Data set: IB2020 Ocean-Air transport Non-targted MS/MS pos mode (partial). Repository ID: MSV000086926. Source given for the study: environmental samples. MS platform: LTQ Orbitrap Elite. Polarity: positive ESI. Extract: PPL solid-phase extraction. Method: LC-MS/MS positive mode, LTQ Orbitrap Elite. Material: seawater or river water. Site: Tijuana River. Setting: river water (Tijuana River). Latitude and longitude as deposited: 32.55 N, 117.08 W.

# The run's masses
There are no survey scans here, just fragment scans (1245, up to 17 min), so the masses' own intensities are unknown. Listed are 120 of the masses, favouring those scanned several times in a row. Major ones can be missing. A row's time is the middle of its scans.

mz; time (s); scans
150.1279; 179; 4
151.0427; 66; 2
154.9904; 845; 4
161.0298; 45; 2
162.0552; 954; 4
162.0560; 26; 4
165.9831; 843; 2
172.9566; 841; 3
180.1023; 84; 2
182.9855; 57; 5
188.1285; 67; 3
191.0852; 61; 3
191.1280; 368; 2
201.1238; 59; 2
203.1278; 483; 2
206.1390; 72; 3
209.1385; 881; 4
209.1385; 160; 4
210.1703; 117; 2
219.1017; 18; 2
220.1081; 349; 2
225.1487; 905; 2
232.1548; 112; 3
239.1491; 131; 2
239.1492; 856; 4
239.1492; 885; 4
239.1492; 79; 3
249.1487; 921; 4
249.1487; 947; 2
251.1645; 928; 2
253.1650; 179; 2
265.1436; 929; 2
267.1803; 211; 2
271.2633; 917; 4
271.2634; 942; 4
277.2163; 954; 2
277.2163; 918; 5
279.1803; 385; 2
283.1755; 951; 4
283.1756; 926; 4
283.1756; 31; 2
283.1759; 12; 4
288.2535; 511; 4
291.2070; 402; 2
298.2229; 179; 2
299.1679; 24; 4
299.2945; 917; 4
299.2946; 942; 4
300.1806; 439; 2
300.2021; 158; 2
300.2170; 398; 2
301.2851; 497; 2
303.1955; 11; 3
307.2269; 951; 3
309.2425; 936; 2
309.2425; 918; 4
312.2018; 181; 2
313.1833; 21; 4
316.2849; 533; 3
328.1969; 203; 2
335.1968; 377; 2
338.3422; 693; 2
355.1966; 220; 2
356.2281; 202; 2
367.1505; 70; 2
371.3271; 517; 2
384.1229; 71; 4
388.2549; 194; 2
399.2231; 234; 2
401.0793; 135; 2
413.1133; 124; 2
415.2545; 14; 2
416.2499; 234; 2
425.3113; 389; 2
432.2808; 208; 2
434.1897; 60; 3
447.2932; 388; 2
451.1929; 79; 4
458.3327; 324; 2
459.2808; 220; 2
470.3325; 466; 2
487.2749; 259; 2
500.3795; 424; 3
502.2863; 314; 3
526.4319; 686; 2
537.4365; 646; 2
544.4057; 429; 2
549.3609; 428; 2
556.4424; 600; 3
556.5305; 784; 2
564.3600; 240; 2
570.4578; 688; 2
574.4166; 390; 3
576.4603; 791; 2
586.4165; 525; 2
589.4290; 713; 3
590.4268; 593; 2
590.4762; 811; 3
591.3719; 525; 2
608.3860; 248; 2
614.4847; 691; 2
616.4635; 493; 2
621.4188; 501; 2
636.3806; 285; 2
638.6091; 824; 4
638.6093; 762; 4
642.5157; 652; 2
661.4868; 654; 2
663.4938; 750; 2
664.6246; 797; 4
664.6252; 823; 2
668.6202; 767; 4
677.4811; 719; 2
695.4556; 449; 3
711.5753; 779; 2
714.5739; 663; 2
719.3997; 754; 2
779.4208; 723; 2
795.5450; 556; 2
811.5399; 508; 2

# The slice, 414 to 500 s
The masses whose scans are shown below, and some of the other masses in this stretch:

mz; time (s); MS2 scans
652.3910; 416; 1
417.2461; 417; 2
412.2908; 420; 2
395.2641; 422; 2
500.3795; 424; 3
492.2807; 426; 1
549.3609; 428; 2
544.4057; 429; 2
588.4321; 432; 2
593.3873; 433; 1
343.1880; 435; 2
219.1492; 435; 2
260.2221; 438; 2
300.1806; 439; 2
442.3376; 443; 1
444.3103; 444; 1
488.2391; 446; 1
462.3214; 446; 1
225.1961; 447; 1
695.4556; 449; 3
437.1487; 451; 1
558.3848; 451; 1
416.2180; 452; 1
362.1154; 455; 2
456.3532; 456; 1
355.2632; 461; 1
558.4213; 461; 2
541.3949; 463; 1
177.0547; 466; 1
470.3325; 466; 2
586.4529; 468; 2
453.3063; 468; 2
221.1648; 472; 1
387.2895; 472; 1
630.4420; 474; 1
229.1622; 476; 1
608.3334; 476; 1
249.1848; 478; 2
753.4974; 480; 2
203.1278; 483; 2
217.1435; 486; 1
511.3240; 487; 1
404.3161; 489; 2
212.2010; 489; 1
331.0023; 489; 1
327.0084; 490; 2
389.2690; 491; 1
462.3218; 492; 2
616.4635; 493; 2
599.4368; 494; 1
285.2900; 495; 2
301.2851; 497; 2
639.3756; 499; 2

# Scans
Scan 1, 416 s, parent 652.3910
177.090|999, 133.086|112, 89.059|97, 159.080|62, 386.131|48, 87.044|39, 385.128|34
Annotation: Low-mass fragments fit 133.086 C6H13O3+, 89.059 C4H9O2+.

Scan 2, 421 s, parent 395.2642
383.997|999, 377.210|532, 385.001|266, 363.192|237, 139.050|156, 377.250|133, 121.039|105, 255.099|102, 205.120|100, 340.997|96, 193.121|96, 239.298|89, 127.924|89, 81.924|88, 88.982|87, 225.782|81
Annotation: Best ion formula, uncertain: C19H39O8+. This ion alone may not settle the call.

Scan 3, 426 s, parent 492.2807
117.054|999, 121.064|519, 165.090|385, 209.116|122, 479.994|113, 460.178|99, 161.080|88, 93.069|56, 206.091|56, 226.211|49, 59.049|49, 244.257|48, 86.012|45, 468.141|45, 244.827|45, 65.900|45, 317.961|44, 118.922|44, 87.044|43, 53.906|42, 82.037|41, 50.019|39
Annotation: Tentatively COC(=O)COCCOCCOCCOCCOCCOCCOCCOc1ccccc1 (C23H38O10, [M+NH4]+). Likely class: Phenol ethers.
Peak formulas, by exact mass:
  59.049 = C3H7O+
  87.044 = C4H7O2+
  93.069 = C7H9+
  117.054 = C5H9O3+
  121.064 = C8H9O+
  161.080 = C7H13O4+
  165.090 = C10H13O2+
  209.116 = C12H17O3+
Candidates for C23H38O10 [M+NH4]+, with the chance of each:
  0.61 COC(=O)COCCOCCOCCOCCOCCOCCOCCOc1ccccc1
  0.04 O=C(O)CCOCCOCCOCCOCCOCCOCCOCCOc1ccccc1
  0.35 not listed

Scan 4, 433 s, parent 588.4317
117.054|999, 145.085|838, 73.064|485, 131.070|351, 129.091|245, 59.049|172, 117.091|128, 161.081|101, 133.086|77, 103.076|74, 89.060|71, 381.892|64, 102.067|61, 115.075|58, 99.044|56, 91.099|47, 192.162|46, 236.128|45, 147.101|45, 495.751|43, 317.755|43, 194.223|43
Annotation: Likely formula C28H58O11 ([M+NH4]+, ion C28H62NO11+).
Peak formulas, by exact mass:
  59.049 = C3H7O+
  73.064 = C4H9O+
  89.060 = C4H9O2+
  99.044 = C5H7O2+
  103.076 = C5H11O2+
  115.075 = C6H11O2+
  117.054 = C5H9O3+
  117.091 = C6H13O2+
  129.091 = C7H13O2+
  131.070 = C6H11O3+
  133.086 = C6H13O3+
  145.085 = C7H13O3+
  147.101 = C7H15O3+
  161.081 = C7H13O4+
  236.128 = C13H18NO3+

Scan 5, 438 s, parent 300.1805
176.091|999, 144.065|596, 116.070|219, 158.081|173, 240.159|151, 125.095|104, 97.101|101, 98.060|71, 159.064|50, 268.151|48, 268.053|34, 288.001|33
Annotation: Composition C15H26NO5+; not identified further. Likely class: Carboxylic acids and derivatives.
Peak formulas, by exact mass:
  97.101 = C7H13+
  98.060 = C5H8NO+
  116.070 = C5H10NO2+ (loss of C10H16O3)
  125.095 = C8H13O+ (loss of C7H13NO4)
  144.065 = C6H10NO3+ (loss of C9H16O2)
  158.081 = C7H12NO3+ (loss of C8H14O2)
  159.064 = C7H11O4+ (loss of C8H15NO)
  176.091 = C7H14NO4+ (loss of C8H12O)
  240.159 = C13H22NO3+ (loss of C2H4O2)

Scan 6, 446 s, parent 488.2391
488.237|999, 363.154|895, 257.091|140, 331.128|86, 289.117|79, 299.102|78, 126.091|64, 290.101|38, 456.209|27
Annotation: Low-mass fragments fit 126.091 C7H12NO+. Formula candidates: C25H34N3O7+, score 0.36.

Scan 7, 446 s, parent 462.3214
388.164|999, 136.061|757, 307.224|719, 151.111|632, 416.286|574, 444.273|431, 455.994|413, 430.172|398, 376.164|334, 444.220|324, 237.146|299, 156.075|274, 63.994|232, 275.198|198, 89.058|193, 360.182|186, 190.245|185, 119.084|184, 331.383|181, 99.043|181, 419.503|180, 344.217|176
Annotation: Best ion formula, uncertain: C27H44NO5+.

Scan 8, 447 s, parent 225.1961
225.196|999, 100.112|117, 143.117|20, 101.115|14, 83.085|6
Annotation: Best structure, with high confidence: Dicyclohexylurea, O=C(NC1CCCCC1)NC1CCCCC1 (C13H24N2O, [M+H]+).
Peak formulas, by exact mass:
  83.085 = C6H11+ (loss of C7H14N2O)
  100.112 = C6H14N+ (loss of C7H11NO)
  143.117 = C7H15N2O+ (loss of C6H10)
  225.196 = precursor
Candidates for C13H24N2O [M+H]+, with the chance of each:
  0.98 Dicyclohexylurea, O=C(NC1CCCCC1)NC1CCCCC1
  0.02 not listed

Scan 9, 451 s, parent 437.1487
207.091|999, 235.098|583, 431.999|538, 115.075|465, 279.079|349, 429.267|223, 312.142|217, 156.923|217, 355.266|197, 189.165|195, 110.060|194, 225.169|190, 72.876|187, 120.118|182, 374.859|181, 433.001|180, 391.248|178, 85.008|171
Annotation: Tentatively Losartan carboxylic acid, CCCCc1nc(Cl)c(C(=O)O)n1Cc1ccc(-c2ccccc2-c2nn[nH]n2)cc1 or a related isomer (C22H21ClN6O2, [M+H]+).

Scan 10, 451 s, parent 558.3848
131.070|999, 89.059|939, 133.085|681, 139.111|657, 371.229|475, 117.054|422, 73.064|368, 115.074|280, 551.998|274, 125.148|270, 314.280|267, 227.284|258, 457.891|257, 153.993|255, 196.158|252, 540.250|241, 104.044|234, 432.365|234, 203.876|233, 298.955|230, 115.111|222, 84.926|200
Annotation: Best ion formula, uncertain: C26H56NO11+.
Peak formulas, by exact mass:
  73.064 = C4H9O+
  89.059 = C4H9O2+
  115.111 = C7H15O+
  117.054 = C5H9O3+
  131.070 = C6H11O3+
  133.085 = C6H13O3+
  139.111 = C9H15O+
Candidates for C26H52O11 [M+NH4]+, with the chance of each:
  0.35 CCCCCCCCOCCOCCOCCOCCOCCOCCOCCOCCOCC(=O)O
  0.65 not listed

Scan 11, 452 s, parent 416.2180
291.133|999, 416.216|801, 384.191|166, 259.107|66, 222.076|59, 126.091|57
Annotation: Likely formula C22H29N3O5 ([M+H]+, ion C22H30N3O5+).
Peak formulas, by exact mass:
  126.091 = C7H12NO+
  222.076 = C11H12NO4+ (loss of C11H18N2O)
  259.107 = C14H15N2O3+ (loss of C8H15NO2)
  291.133 = C15H19N2O4+ (loss of C7H11NO)
  384.191 = C21H26N3O4+ (loss of CH4O)
  416.216 = precursor

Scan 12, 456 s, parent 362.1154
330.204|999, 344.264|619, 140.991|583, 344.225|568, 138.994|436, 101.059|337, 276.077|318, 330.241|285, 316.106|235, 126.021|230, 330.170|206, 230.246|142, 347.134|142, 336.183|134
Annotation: Composition C19H21ClNO4+; not identified further.

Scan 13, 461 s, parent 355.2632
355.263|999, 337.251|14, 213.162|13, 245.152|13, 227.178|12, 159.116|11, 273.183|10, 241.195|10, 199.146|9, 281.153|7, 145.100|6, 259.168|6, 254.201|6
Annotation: Composition C24H35O2+; not identified further.
Peak formulas, by exact mass:
  145.100 = C11H13+
  159.116 = C12H15+ (loss of C12H20O2)
  213.162 = C16H21+ (loss of C8H14O2)
  227.178 = C17H23+ (loss of C7H12O2)
  241.195 = C18H25+ (loss of C6H10O2)
  245.152 = C16H21O2+ (loss of C8H14)
  259.168 = C17H23O2+ (loss of C7H12)
  273.183 = C18H25O2+ (loss of C6H10)
  337.251 = C24H33O+ (loss of H2O)
  355.263 = precursor

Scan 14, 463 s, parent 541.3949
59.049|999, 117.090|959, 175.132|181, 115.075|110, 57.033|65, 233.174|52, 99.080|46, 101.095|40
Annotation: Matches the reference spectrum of PPG (9). Formula C27H56O10, ion [M+H]+, structure CC(O)COC(C)COC(C)COC(C)COC(C)COC(C)COC(C)COC(C)COC(C)CO.
Peak formulas, by exact mass:
  57.033 = C3H5O+
  59.049 = C3H7O+
  99.080 = C6H11O+
  101.095 = C6H13O+
  115.075 = C6H11O2+
  117.090 = C6H13O2+
  175.132 = C9H19O3+
  233.174 = C12H25O4+

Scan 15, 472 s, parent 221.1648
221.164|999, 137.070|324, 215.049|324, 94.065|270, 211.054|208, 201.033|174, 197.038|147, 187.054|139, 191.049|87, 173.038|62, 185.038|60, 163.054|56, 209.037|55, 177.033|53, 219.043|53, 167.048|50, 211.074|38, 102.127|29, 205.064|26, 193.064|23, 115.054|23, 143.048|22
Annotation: Composition C13H21N2O+; not identified further. This scan alone may not settle the call.

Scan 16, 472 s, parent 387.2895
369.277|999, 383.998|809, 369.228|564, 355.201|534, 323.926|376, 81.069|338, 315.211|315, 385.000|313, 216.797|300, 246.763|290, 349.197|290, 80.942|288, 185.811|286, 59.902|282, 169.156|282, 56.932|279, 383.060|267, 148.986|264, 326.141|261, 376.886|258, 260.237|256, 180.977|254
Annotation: Composition C25H39O3+; not identified further.

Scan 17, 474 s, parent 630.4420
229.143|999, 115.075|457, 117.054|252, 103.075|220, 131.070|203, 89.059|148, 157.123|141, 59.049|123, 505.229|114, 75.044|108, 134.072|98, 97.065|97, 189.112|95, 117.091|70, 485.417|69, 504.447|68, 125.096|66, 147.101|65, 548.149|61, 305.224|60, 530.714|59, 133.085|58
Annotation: Likely formula C30H60O12 ([M+NH4]+, ion C30H64NO12+). This scan alone may not settle the call.
Peak formulas, by exact mass:
  59.049 = C3H7O+
  75.044 = C3H7O2+
  89.059 = C4H9O2+
  97.065 = C6H9O+
  103.075 = C5H11O2+
  115.075 = C6H11O2+
  117.054 = C5H9O3+
  117.091 = C6H13O2+
  125.096 = C8H13O+
  131.070 = C6H11O3+
  133.085 = C6H13O3+
  147.101 = C7H15O3+
  189.112 = C9H17O4+
  229.143 = C12H21O4+
  485.417 = C29H57O5+

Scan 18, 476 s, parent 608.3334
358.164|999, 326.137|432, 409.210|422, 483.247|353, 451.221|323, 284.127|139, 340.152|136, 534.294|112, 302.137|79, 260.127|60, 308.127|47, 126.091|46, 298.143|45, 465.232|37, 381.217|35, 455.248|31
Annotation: Formula candidates: C34H46N3O7+, score 0.30.

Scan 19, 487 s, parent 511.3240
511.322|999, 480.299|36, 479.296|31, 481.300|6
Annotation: Best ion formula, uncertain: C26H48NaO8+.

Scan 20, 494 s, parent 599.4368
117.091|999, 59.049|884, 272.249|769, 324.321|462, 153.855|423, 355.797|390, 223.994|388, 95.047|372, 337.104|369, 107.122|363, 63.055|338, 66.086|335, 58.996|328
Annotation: Tentatively PPG (10), CC(O)COC(C)COC(C)COC(C)COC(C)COC(C)COC(C)COC(C)COC(C)COC(C)CO or a related isomer (C30H62O11, [M+H]+).

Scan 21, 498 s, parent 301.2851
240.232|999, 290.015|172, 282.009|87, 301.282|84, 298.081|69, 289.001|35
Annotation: Likely formula C17H36N2O2 ([M+H]+, ion C17H37N2O2+).
Peak formulas, by exact mass:
  240.232 = C15H30NO+ (loss of C2H7NO)
  301.282 = precursor
Candidates for C17H36N2O2 [M+H]+, with the chance of each:
  0.40 lauramidopropyl dimethylamine oxide, CCCCCCCCCCCC(=O)NCCC[N+](C)(C)[O-]
  0.60 not listed

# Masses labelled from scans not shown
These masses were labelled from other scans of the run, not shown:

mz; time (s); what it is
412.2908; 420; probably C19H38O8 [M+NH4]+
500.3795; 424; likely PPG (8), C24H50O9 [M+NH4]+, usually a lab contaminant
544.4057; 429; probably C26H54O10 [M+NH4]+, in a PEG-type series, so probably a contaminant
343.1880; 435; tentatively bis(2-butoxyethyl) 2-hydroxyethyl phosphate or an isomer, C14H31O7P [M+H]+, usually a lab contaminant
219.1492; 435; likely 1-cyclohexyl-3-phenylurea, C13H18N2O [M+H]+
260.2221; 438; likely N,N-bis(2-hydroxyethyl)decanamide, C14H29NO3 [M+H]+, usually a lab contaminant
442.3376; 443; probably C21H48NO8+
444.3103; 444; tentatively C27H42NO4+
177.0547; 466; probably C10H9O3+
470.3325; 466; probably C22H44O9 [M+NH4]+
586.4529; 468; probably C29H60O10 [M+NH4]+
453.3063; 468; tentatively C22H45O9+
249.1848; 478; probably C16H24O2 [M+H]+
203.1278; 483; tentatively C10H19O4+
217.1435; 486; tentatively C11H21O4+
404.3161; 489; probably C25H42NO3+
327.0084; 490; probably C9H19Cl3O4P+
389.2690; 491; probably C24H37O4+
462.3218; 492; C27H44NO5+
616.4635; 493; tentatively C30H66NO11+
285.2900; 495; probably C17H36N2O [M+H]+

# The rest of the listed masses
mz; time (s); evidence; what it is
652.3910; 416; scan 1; unlabelled
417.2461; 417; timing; probably [M+Na]+ of the molecule that gives 412.2908 (C19H38O8)
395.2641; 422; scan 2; tentatively C19H39O8+
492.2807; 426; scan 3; tentatively COC(=O)COCCOCCOCCOCCOCCOCCOCCOc1ccccc1, C23H38O10 [M+NH4]+, usually a lab contaminant
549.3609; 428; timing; probably [M+Na]+ of the molecule that gives 544.4057 (C26H54O10), in a PEG-type series, so probably a contaminant
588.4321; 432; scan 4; probably C28H58O11 [M+NH4]+, in a PEG-type series, so probably a contaminant
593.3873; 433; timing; probably [M+Na]+ of the molecule that gives 588.4321 (C28H58O11), in a PEG-type series, so probably a contaminant
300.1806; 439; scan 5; C15H26NO5+
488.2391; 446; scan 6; unlabelled
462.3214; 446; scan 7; tentatively C27H44NO5+
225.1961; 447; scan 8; Dicyclohexylurea, C13H24N2O [M+H]+, usually a lab contaminant
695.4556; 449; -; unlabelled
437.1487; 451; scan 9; tentatively Losartan carboxylic acid or an isomer, C22H21ClN6O2 [M+H]+
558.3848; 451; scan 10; tentatively C26H56NO11+
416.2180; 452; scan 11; probably C22H29N3O5 [M+H]+
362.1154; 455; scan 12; probably C19H21ClNO4+
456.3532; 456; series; probably an ethoxylated polymer, in a series with steps of C2H4O
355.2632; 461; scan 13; C24H35O2+
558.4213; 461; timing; probably [M+NH4]+ of the molecule that gives 541.3949 (putatively PPG (9)), usually a lab contaminant
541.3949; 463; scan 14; putatively PPG (9), C27H56O10 [M+H]+, usually a lab contaminant
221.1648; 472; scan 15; probably C13H21N2O+
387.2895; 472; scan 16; probably C25H39O3+
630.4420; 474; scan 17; probably C30H60O12 [M+NH4]+
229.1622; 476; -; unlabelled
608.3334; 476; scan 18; unlabelled
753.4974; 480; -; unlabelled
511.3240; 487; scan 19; tentatively C26H48NaO8+
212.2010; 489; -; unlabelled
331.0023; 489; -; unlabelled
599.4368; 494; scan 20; tentatively PPG (10) or an isomer, C30H62O11 [M+H]+, usually a lab contaminant
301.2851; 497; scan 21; probably C17H36N2O2 [M+H]+
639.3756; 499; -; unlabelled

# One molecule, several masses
- At 420 s, 2 masses probably come from one molecule, C19H38O8: 412.2908 [M+NH4]+ and 417.2461 [M+Na]+.
- At 429 s, 2 masses probably come from one molecule, C26H54O10, in a PEG-type series, so probably a contaminant: 544.4057 [M+NH4]+ and 549.3609 [M+Na]+.
- At 432 s, 2 masses probably come from one molecule, C28H58O11, in a PEG-type series, so probably a contaminant: 588.4321 [M+NH4]+ and 593.3873 [M+Na]+.
- At 463 s, 2 masses probably come from one molecule, putatively PPG (9) (C27H56O10), usually a lab contaminant: 541.3949 [M+H]+ and 558.4213 [M+NH4]+.